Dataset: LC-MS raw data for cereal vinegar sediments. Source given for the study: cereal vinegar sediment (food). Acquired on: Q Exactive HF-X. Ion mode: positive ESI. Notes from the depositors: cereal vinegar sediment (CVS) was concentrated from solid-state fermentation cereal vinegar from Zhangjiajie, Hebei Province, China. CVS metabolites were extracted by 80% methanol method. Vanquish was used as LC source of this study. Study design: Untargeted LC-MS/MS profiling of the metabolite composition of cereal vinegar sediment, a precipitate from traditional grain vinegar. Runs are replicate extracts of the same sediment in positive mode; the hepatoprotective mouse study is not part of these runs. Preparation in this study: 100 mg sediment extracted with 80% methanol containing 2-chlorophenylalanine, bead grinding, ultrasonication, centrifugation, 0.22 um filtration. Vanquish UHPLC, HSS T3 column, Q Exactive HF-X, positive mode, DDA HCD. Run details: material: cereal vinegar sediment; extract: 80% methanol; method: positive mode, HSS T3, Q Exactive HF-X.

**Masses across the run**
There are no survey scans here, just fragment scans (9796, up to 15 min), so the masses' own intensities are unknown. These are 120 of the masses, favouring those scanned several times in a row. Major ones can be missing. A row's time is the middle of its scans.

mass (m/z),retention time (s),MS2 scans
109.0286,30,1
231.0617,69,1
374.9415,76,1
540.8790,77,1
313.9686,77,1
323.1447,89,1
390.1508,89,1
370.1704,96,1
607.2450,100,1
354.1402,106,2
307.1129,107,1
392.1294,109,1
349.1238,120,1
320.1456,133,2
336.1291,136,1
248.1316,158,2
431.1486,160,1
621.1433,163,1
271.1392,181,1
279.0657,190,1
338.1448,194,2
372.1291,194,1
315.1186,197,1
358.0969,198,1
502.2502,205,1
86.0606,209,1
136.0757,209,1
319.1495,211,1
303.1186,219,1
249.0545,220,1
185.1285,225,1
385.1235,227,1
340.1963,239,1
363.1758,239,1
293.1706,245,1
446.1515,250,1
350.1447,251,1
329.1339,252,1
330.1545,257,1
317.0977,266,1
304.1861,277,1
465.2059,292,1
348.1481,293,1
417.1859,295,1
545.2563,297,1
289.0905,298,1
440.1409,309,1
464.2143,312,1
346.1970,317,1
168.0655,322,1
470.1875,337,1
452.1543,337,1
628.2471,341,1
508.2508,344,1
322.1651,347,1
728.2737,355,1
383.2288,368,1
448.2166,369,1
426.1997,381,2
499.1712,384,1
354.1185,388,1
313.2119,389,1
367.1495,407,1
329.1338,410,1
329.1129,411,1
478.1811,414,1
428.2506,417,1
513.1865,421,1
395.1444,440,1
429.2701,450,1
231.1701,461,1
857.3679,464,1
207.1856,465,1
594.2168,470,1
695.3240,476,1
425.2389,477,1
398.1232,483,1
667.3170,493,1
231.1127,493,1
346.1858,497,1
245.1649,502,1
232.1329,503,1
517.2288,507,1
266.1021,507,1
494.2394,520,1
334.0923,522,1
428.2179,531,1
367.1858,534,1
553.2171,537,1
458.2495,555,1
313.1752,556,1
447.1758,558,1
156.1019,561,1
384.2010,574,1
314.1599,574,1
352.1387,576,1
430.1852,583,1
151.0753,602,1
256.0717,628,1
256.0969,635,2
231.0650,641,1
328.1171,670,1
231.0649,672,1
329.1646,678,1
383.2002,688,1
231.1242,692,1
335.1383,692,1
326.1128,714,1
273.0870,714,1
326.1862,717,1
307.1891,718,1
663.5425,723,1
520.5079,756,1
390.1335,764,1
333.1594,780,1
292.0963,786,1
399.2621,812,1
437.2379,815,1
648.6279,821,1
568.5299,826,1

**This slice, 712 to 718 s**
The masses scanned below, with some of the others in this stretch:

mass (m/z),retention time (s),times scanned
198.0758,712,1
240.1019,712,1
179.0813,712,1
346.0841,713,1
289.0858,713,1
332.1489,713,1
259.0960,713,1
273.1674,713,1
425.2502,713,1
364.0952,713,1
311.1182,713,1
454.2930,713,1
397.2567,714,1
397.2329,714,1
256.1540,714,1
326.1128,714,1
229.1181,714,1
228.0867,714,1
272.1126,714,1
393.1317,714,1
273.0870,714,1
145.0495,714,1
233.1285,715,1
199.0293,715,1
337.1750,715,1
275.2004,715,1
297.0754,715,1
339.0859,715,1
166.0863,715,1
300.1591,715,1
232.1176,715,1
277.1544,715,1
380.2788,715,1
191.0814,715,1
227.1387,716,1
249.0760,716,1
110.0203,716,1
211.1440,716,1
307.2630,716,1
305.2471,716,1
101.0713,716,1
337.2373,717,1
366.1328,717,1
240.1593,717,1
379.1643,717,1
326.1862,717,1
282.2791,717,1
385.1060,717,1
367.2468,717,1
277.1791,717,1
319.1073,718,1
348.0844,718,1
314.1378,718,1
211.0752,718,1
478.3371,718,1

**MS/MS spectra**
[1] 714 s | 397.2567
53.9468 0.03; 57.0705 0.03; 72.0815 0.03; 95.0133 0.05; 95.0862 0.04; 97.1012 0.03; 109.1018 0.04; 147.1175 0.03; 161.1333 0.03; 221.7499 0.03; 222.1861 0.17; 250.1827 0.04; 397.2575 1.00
Low-mass fragments fit 161.1333 C12H17+, 147.1175 C11H15+, 109.1018 C8H13+, 97.1012 C7H13+, 95.0862 C7H11+, 95.0133 C5H3O2+, 72.0815 C4H10N+, 57.0705 C4H9+.

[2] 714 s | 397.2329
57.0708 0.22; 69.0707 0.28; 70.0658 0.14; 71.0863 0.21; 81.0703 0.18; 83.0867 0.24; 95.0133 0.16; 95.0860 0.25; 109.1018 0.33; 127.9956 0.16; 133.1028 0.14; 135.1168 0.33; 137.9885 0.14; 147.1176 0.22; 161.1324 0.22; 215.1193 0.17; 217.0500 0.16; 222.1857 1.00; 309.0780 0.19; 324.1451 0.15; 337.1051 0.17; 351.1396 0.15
Formula candidates: C20H33N2O6+ 0.43. Low-mass fragments fit 147.1176 C11H15+, 135.1168 C10H15+, 109.1018 C8H13+, 95.0860 C7H11+, 95.0133 C5H3O2+, 81.0703 C6H9+, 71.0863 C5H11+, 70.0658 C4H8N+, 69.0707 C5H9+, 57.0708 C4H9+.

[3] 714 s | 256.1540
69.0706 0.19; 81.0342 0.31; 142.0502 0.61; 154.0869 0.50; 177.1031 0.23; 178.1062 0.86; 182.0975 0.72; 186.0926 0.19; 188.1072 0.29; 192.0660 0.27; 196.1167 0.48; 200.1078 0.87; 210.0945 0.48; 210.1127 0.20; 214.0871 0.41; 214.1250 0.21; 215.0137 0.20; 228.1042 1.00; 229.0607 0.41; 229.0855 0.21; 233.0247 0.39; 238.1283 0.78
Tentative composition C13H22NO4+. Another ion of the same compound would help confirm this.

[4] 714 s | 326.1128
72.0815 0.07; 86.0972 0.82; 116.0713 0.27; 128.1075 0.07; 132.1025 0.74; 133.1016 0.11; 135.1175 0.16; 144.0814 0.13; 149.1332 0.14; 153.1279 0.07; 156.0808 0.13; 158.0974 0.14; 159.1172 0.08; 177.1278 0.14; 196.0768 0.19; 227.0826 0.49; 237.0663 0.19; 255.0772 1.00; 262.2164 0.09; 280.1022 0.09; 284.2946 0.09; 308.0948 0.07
Formula candidates: C17H16N3O4+ 0.31. Low-mass fragments fit 158.0974 C11H12N+, 144.0814 C10H10N+, 135.1175 C10H15+, 133.1016 C10H13+, 132.1025 C6H14NO2+, 128.1075 C7H14NO+, 116.0713 C5H10NO2+, 86.0972 C5H12N+, 72.0815 C4H10N+. Often a marker: 86.0972 (leucine or isoleucine immonium); isomers are possible.

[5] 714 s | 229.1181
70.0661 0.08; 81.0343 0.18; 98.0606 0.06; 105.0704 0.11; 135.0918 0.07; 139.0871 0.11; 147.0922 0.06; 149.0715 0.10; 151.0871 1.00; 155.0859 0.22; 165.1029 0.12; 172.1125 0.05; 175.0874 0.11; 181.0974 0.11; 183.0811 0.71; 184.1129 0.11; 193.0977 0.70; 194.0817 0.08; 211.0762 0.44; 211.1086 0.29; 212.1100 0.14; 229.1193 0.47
Ion C10H17N2O4+, likely [M+H]+ of C10H16N2O4; structure open. This scan alone may not settle the call.
Peaks:
- 70.0661 = C4H8N+ loss of C6H9NO4
- 81.0343 = C5H5O+ loss of C5H12N2O3
- 98.0606 = C5H8NO+ loss of C5H9NO3
- 105.0704 = C8H9+ loss of C2H8N2O4
- 135.0918 = C8H11N2+ loss of C2H6O4
- 139.0871 = C7H11N2O+ loss of C3H6O3
- 147.0922 = C9H11N2+
- 149.0715 = C8H9N2O+
- 151.0871 = C8H11N2O+ loss of C2H6O3
- 165.1029 = C9H13N2O+ loss of CH2O2 + H2O
- 175.0874 = C10H11N2O+ loss of 3 H2O
- 181.0974 = C9H13N2O2+ loss of CH4O2
- 193.0977 = C10H13N2O2+ loss of 2 H2O
- 194.0817 = C10H12NO3+ loss of H2O + NH3
- 211.1086 = C10H15N2O3+ loss of H2O
- 229.1193 = C10H17N2O4+ precursor

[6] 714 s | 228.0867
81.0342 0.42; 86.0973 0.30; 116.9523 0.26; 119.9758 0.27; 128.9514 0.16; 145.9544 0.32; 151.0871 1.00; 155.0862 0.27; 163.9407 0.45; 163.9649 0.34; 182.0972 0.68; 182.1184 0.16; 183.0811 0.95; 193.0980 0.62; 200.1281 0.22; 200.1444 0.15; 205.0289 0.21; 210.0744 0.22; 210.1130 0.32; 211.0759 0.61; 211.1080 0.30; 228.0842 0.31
Tentative composition C10H14NO5+. Much of the strong signal is not assigned to this ion.

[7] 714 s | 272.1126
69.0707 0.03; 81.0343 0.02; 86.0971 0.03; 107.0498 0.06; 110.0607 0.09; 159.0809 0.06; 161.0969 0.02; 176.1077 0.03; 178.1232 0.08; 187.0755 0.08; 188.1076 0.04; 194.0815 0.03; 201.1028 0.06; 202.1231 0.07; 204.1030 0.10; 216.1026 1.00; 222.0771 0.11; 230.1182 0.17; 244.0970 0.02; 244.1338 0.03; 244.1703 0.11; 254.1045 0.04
Low-mass fragments fit 110.0607 C6H8NO+, 107.0498 C7H7O+.

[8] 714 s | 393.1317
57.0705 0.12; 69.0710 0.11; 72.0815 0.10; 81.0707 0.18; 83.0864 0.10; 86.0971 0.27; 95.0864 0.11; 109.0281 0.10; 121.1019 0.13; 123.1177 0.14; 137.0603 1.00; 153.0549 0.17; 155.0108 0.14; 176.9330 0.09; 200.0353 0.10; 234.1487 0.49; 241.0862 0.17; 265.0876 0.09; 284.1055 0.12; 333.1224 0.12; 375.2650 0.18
Low-mass fragments fit 123.1177 C9H15+, 121.1019 C9H13+, 95.0864 C7H11+, 86.0971 C5H12N+, 83.0864 C6H11+, 81.0707 C6H9+, 72.0815 C4H10N+, 57.0705 C4H9+. Often a marker: 86.0971 (leucine or isoleucine immonium); isomers are possible.

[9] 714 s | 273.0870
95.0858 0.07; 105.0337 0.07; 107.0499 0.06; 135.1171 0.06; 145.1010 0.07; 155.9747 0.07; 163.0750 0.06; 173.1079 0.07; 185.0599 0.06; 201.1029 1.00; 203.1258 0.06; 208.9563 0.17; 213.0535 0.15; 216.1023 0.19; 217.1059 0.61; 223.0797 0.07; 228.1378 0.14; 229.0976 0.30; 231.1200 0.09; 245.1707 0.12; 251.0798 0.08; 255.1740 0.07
Neutral losses: CO2 to 229.0976. Low-mass fragments fit 173.1079 C11H13N2+, 135.1171 C10H15+, 107.0499 C7H7O+, 95.0858 C7H11+.

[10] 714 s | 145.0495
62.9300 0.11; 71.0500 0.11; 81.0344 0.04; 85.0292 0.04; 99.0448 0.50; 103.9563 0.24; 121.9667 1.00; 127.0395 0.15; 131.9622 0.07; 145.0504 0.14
The ion is C6H9O4+. Much of the strong signal is not assigned to this ion.

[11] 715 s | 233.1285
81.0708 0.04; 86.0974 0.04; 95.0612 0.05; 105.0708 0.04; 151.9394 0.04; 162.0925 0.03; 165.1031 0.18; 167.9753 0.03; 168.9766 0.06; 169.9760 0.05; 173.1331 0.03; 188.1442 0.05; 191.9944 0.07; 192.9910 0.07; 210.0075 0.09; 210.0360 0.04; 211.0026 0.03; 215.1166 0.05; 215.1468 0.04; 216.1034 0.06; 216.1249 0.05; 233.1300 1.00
Ion C13H17N2O2+, likely [M+H]+ of C13H16N2O2; structure open.

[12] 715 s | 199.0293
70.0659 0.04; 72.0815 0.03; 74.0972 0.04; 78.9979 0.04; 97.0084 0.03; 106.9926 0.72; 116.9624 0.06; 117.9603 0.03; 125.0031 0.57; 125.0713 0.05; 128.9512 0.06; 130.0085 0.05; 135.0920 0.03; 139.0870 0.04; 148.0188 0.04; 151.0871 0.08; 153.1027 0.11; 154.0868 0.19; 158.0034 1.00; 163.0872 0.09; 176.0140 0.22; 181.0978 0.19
Unassigned.

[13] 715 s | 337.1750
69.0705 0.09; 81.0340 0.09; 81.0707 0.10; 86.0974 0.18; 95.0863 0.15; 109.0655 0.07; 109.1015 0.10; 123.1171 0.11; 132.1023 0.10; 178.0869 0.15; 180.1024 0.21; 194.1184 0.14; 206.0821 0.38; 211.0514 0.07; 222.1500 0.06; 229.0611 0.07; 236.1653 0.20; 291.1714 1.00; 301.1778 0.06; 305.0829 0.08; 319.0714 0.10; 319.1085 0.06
Ion C17H25N2O5+, likely [M+H]+ of C17H24N2O5; structure open.
Peaks:
- 69.0705 = C5H9+
- 81.0340 = C5H5O+
- 81.0707 = C6H9+
- 86.0974 = C5H12N+
- 95.0863 = C7H11+
- 109.0655 = C7H9O+
- 109.1015 = C8H13+
- 123.1171 = C9H15+
- 132.1023 = C6H14NO2+
- 178.0869 = C10H12NO2+ loss of C7H13NO3
- 180.1024 = C10H14NO2+ loss of C7H11NO3
- 194.1184 = C11H16NO2+ loss of C6H9NO3
- 206.0821 = C11H12NO3+ loss of C6H13NO2
- 222.1500 = C13H20NO2+ loss of C4H5NO3
- 236.1653 = C14H22NO2+ loss of C3H3NO3
- 291.1714 = C16H23N2O3+ loss of CH2O2

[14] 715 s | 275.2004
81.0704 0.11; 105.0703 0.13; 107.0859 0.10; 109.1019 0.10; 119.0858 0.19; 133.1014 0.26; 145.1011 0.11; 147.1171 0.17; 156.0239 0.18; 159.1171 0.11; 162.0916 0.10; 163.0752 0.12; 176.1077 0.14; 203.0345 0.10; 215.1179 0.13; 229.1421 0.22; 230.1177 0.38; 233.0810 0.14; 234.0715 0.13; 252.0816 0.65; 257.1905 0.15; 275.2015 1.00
The ion is C18H27O2+.

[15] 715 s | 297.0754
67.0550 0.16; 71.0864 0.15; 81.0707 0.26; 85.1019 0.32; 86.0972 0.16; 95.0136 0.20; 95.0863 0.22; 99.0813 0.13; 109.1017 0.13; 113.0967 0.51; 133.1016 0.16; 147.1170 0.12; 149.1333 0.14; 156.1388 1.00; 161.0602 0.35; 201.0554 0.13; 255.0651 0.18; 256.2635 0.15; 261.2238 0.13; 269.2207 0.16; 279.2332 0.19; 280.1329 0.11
Neutral losses: C2H2O to 255.0651. Low-mass fragments fit 113.0967 C7H13O+, 109.1017 C8H13+, 99.0813 C6H11O+, 95.0863 C7H11+, 95.0136 C5H3O2+, 86.0972 C5H12N+, 85.1019 C6H13+, 81.0707 C6H9+, 71.0864 C5H11+, 67.0550 C5H7+. Often a marker: 86.0972 (leucine or isoleucine immonium); isomers are possible.

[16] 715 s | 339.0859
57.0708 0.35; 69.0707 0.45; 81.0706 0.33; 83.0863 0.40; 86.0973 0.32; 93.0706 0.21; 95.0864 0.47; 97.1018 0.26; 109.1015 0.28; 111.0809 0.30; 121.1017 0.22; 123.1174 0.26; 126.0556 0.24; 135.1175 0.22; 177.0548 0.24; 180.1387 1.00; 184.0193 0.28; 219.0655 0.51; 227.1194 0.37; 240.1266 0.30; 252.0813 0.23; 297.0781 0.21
Low-mass fragments fit 135.1175 C10H15+, 126.0556 C6H8NO2+, 123.1174 C9H15+, 121.1017 C9H13+, 111.0809 C7H11O+, 109.1015 C8H13+, 97.1018 C7H13+, 95.0864 C7H11+, 93.0706 C7H9+, 86.0973 C5H12N+, 83.0863 C6H11+, 81.0706 C6H9+, 69.0707 C5H9+. Often a marker: 86.0973 (leucine or isoleucine immonium); isomers are possible.

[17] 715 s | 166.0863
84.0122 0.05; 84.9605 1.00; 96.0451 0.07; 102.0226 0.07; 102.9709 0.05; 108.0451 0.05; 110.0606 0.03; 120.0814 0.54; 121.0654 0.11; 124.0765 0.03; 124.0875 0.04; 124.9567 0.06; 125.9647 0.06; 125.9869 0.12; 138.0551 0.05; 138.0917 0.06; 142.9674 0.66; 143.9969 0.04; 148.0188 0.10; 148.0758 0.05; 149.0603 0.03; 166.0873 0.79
The ion is C9H12NO2+.

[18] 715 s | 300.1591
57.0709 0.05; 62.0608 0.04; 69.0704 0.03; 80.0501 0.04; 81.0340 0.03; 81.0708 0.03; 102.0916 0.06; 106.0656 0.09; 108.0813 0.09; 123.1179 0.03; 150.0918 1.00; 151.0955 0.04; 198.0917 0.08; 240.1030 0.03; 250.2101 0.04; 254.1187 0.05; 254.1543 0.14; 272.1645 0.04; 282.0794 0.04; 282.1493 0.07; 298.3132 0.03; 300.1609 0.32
The ion is C18H22NO3+.
Peaks:
- 57.0709 = C4H9+
- 62.0608 = C2H8NO+
- 80.0501 = C5H6N+
- 102.0916 = C5H12NO+ loss of C13H10O2
- 106.0656 = C7H8N+ loss of C11H14O3
- 108.0813 = C7H10N+ loss of C11H12O3
- 150.0918 = C9H12NO+ loss of C9H10O2
- 198.0917 = C13H12NO+ loss of C5H10O2
- 254.1187 = C16H16NO2+ loss of C2H6O
- 254.1543 = C17H20NO+ loss of CH2O2
- 282.1493 = C18H20NO2+ loss of H2O
- 300.1609 = C18H22NO3+ precursor

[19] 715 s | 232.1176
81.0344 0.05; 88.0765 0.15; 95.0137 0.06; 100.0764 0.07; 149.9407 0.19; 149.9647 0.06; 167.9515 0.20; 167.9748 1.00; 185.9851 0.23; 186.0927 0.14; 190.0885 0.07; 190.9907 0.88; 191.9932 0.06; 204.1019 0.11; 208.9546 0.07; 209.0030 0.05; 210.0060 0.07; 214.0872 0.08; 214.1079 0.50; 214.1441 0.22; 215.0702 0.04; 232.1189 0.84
The ion is C10H18NO5+. This scan alone may not settle the call. Much of the strong signal is not assigned to this ion.

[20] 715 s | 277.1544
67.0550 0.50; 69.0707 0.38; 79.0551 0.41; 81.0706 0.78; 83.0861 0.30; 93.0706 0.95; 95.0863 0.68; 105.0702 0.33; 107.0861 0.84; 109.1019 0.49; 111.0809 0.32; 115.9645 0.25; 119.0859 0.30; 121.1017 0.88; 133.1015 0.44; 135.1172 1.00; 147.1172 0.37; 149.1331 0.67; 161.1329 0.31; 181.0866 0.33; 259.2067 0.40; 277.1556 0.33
Tentative composition C15H21N2O3+.
Peaks:
- 67.0550 = C5H7+
- 69.0707 = C5H9+
- 79.0551 = C6H7+ loss of C9H14N2O3
- 81.0706 = C6H9+ loss of C9H12N2O3
- 83.0861 = C6H11+ loss of C9H10N2O3
- 93.0706 = C7H9+ loss of C8H12N2O3
- 95.0863 = C7H11+ loss of C8H10N2O3
- 105.0702 = C8H9+ loss of C7H12N2O3
- 107.0861 = C8H11+ loss of C7H10N2O3
- 109.1019 = C8H13+ loss of C7H8N2O3
- 111.0809 = C7H11O+ loss of C8H10N2O2
- 119.0859 = C9H11+ loss of C6H10N2O3
- 121.1017 = C9H13+ loss of C6H8N2O3
- 133.1015 = C10H13+ loss of C5H8N2O3
- 135.1172 = C10H15+ loss of C5H6N2O3
- 147.1172 = C11H15+ loss of C4H6N2O3
- 149.1331 = C11H17+ loss of C4H4N2O3
- 161.1329 = C12H17+ loss of C3H4N2O3
- 181.0866 = C10H13O3+ loss of C5H8N2
- 277.1556 = C15H21N2O3+ precursor

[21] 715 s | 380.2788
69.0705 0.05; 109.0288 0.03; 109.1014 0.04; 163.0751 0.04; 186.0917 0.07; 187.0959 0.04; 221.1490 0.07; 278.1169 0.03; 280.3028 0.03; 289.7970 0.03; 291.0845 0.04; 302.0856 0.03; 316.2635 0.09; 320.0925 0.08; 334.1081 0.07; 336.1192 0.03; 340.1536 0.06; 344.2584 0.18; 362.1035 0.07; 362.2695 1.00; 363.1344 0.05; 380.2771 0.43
Ion C22H38NO4+, likely [M+H]+ of C22H37NO4; structure open.
Peaks:
- 69.0705 = C5H9+
- 186.0917 = C12H12NO+
- 362.2695 = C22H36NO3+ loss of H2O
- 380.2771 = C22H38NO4+ precursor

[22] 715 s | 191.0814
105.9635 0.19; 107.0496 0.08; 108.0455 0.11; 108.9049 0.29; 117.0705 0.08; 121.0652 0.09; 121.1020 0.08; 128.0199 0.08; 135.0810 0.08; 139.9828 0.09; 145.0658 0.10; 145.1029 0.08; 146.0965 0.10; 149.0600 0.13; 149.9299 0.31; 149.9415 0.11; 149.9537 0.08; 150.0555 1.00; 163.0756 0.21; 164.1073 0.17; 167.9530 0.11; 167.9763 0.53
Tentative composition C10H11N2O2+.

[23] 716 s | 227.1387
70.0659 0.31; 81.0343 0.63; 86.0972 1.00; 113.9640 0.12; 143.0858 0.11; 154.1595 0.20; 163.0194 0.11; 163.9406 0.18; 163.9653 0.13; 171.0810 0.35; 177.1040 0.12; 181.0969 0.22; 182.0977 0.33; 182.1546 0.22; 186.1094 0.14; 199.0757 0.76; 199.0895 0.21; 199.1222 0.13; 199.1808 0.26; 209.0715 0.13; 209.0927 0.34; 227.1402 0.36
Tentative composition C11H19N2O3+. The call may need more than this one scan.

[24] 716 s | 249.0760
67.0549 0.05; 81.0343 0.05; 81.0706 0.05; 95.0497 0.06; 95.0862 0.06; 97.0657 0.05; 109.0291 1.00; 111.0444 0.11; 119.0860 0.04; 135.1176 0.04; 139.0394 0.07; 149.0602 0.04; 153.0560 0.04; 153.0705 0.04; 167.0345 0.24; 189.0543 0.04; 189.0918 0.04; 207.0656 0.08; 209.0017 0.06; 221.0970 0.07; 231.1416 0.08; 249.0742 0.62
Formula candidates: C13H13O5+ 0.84. Top candidate: [M+H]+ of C13H12O5. Under C13H13O5+: assigned ions: 207.0656 C11H11O4+, 167.0345 C8H7O4+, 153.0705 C12H9+, 153.0560 C8H9O3+, 139.0394 C7H7O3+, 111.0444 C6H7O2+, 109.0291 C6H5O2+, 97.0657 C6H9O+, 95.0497 C6H7O+, 81.0706 C6H9+, 81.0343 C5H5O+, 67.0549 C5H7+.

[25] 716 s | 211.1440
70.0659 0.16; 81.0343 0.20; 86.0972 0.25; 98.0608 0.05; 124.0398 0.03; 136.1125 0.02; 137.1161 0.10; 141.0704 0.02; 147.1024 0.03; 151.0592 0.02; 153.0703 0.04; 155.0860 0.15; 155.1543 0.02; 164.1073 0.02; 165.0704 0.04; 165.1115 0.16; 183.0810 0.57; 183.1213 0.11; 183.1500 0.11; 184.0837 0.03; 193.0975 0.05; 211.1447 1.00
Ion C11H19N2O2+, likely [M+H]+ of C11H18N2O2; structure open.

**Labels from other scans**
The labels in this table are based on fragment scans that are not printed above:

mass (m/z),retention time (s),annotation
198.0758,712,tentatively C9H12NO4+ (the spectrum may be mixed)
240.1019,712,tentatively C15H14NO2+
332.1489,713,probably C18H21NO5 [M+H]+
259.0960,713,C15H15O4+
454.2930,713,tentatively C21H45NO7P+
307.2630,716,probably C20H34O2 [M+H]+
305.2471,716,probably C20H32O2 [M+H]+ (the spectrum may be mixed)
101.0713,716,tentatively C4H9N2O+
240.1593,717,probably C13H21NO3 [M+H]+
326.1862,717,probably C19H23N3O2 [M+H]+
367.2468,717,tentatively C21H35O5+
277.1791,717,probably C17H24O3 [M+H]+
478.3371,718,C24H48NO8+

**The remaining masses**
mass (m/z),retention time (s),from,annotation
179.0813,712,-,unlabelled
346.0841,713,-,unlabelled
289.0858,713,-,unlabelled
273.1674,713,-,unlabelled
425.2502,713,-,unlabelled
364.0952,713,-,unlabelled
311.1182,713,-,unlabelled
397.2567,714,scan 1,unlabelled
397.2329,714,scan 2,unlabelled
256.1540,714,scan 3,tentatively C13H22NO4+
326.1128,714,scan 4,unlabelled
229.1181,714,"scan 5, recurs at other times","probably C10H16N2O4 [M+H]+ (perhaps background, or a peak's tail)"
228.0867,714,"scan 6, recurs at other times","tentatively C10H14NO5+ (the spectrum may be mixed) (perhaps background, or a peak's tail)"
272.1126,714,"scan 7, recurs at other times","unlabelled (perhaps background, or a peak's tail)"
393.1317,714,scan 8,unlabelled
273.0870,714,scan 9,unlabelled
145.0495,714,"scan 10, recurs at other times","probably C6H9O4+ (the spectrum may be mixed) (perhaps background, or a peak's tail)"
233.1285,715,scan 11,probably C13H16N2O2 [M+H]+
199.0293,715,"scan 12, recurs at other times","unlabelled (perhaps background, or a peak's tail)"
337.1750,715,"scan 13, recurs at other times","probably C17H24N2O5 [M+H]+ (perhaps background, or a peak's tail)"
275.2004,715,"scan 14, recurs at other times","probably C18H27O2+ (perhaps background, or a peak's tail)"
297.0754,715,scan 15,unlabelled
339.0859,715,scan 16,unlabelled
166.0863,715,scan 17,probably C9H12NO2+
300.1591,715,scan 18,C18H22NO3+
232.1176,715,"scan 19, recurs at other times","probably C10H18NO5+ (the spectrum may be mixed) (perhaps background, or a peak's tail)"
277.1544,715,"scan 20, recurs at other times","tentatively C15H21N2O3+ (perhaps background, or a peak's tail)"
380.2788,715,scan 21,probably C22H37NO4 [M+H]+
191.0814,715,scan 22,tentatively C10H11N2O2+
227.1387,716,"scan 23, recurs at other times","tentatively C11H19N2O3+ (perhaps background, or a peak's tail)"
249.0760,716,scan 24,unlabelled
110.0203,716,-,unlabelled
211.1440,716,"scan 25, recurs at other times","probably C11H18N2O2 [M+H]+ (perhaps background, or a peak's tail)"
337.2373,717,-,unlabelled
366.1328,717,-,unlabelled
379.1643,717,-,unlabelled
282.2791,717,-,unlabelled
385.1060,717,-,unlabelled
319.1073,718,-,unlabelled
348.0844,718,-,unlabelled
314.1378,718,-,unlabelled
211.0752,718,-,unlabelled